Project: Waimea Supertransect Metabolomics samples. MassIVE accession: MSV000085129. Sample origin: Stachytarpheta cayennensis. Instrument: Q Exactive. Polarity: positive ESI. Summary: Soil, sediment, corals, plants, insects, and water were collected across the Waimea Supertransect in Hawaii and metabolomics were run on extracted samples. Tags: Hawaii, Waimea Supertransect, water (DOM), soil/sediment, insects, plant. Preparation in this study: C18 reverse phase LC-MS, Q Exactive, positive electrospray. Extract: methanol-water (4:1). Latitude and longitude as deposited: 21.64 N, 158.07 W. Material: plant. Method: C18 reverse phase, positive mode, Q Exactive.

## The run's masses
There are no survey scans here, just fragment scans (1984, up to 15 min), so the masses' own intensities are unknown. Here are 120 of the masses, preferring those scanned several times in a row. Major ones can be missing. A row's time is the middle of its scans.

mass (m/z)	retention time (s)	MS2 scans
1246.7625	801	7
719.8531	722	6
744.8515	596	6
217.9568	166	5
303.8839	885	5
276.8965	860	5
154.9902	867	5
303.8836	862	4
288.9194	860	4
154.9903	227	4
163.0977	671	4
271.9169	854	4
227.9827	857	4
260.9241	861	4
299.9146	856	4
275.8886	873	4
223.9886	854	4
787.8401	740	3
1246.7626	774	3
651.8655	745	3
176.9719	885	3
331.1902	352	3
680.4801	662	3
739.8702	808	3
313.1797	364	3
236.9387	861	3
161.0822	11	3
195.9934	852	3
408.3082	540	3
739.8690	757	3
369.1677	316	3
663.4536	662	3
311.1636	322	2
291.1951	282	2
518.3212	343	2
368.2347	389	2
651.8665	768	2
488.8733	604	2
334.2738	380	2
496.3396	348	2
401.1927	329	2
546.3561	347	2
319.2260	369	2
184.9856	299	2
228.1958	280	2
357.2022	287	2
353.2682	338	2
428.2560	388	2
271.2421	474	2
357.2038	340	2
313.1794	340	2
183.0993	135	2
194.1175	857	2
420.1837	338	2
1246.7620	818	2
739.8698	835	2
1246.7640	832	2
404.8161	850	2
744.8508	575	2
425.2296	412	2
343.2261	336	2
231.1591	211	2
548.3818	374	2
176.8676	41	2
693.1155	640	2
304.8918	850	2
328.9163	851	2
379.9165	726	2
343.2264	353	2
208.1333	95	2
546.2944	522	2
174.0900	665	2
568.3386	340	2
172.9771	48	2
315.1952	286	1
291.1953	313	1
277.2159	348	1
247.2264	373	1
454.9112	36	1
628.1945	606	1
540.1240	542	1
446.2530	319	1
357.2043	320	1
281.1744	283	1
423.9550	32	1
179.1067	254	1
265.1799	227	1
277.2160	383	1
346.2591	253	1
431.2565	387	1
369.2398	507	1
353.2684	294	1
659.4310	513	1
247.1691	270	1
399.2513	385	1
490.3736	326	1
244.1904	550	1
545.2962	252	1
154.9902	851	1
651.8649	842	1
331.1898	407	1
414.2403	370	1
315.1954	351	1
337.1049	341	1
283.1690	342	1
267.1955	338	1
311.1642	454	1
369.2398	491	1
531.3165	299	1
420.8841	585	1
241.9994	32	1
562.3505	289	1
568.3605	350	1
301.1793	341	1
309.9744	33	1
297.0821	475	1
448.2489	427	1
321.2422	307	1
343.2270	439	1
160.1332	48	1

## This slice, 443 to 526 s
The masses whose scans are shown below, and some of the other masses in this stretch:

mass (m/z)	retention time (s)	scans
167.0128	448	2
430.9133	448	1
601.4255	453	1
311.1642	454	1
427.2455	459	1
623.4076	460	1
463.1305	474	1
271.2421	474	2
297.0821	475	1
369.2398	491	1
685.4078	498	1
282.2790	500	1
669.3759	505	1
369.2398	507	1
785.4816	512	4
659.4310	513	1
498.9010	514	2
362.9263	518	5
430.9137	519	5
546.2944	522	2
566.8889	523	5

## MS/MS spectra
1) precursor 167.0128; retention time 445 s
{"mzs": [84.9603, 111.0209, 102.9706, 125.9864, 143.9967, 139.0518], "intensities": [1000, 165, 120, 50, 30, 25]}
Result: Reads as inorganic or metal-containing ion. Confidence 0.80.

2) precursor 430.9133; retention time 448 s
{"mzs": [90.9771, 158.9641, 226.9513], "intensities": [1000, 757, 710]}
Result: Reads as salt cluster ion. Confidence 0.84.

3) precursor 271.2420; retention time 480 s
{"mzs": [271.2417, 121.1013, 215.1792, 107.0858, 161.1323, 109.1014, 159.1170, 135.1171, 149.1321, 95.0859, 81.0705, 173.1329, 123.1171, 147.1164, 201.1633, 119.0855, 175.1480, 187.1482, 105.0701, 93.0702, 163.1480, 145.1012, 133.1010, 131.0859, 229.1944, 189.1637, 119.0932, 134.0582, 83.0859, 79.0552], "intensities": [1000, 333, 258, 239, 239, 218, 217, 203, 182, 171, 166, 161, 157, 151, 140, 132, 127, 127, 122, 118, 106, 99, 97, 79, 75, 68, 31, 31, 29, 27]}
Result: Fragments: 215.1792 C16H23+, 161.1323 C12H17+, 121.1013 C9H13+, 107.0858 C8H11+. Ion formula C20H31+; adduct and structure open. Confidence 1.00.

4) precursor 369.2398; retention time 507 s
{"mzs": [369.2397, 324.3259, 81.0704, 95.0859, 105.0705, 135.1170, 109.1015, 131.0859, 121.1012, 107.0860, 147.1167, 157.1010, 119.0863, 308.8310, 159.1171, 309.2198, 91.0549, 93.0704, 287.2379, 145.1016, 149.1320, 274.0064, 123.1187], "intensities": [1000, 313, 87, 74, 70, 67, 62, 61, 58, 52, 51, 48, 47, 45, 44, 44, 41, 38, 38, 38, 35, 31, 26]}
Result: Mass differences fit C2H4O2 to 309.2198. Assigned product ions: 95.0859 C7H11+, 81.0704 C6H9+. Likely formula C22H34O3 ([M+Na]+, ion C22H34NaO3+). Confidence 0.98.

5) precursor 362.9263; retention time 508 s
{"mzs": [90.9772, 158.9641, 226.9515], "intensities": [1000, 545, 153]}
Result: Reads as salt cluster ion. Confidence 0.94.

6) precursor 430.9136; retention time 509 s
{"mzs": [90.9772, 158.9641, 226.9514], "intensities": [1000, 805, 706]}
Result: Reads as salt cluster ion. Confidence 0.84.

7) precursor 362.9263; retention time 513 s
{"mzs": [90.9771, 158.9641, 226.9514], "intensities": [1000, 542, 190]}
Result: Reads as salt cluster ion. Confidence 0.80.

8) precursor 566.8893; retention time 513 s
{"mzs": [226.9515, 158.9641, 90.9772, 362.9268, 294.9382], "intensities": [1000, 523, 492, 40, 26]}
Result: Reads as salt cluster ion. Confidence 0.80.

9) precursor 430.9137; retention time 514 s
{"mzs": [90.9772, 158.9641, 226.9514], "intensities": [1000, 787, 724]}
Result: Reads as salt cluster ion. Confidence 0.84.

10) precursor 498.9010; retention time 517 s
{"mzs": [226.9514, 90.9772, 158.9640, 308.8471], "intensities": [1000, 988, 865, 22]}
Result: Reads as salt cluster ion. Confidence 0.96.

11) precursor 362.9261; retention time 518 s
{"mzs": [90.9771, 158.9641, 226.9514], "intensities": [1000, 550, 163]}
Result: Reads as salt cluster ion. Confidence 0.94.

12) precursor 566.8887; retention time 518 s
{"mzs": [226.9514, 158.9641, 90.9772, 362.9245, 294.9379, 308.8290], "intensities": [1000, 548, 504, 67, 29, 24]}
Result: Reads as salt cluster ion. Confidence 0.80.

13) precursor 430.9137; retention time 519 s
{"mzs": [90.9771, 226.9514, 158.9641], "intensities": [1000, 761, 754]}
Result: Reads as salt cluster ion. Confidence 0.84.

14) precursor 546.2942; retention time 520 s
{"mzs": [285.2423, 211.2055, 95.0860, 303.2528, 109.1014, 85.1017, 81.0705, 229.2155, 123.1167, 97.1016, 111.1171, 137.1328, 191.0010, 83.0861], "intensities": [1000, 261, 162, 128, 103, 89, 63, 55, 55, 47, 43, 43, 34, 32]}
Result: Fragments: 285.2423 C17H33O3+, 211.2055 C14H27O+, 95.0860 C7H11+. Tentatively the lipid SQMG 14:0 (C23H44O11S, [M+NH4]+). Confidence 0.67.

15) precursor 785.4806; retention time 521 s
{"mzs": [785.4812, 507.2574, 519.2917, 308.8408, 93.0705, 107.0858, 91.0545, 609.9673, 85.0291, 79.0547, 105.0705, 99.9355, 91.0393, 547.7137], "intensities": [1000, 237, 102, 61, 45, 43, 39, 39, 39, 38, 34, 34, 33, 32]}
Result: Peaks explained: 519.2917 C27H44NaO8+, 507.2574 C25H40NaO9+, 107.0858 C8H11+, 93.0705 C7H9+. Tentative composition C43H70NaO11+. Confidence 0.56.

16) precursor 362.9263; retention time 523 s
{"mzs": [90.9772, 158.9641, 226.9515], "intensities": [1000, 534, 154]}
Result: Reads as salt cluster ion. Confidence 0.94.

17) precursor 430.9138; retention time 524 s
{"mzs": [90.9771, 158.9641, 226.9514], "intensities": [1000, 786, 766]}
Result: Reads as salt cluster ion. Confidence 0.84.

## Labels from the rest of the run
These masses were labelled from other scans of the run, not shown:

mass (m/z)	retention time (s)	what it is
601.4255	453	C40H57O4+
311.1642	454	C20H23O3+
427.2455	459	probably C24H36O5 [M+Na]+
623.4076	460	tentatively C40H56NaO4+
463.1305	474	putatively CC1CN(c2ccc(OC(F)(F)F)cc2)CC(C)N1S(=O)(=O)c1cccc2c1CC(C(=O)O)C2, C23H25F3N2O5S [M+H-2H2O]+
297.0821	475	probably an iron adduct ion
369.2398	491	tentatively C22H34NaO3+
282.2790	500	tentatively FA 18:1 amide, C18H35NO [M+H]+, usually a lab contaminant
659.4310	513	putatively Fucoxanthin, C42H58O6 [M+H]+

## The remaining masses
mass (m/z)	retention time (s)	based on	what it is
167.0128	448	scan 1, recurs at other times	probably an inorganic or metal-containing ion (perhaps background, or a peak's tail)
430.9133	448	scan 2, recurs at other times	probably a salt cluster ion (perhaps background, or a peak's tail)
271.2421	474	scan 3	C20H31+
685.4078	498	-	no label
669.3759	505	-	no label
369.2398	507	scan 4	probably C22H34O3 [M+Na]+
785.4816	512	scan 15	tentatively C43H70NaO11+
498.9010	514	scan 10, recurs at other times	probably a salt cluster ion (perhaps background, or a peak's tail)
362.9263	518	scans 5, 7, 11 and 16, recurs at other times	probably a salt cluster ion (perhaps background, or a peak's tail)
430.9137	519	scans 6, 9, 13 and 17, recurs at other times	probably a salt cluster ion (perhaps background, or a peak's tail)
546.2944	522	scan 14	tentatively SQMG 14:0, C23H44O11S [M+NH4]+
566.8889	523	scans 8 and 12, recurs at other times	probably a salt cluster ion (perhaps background, or a peak's tail)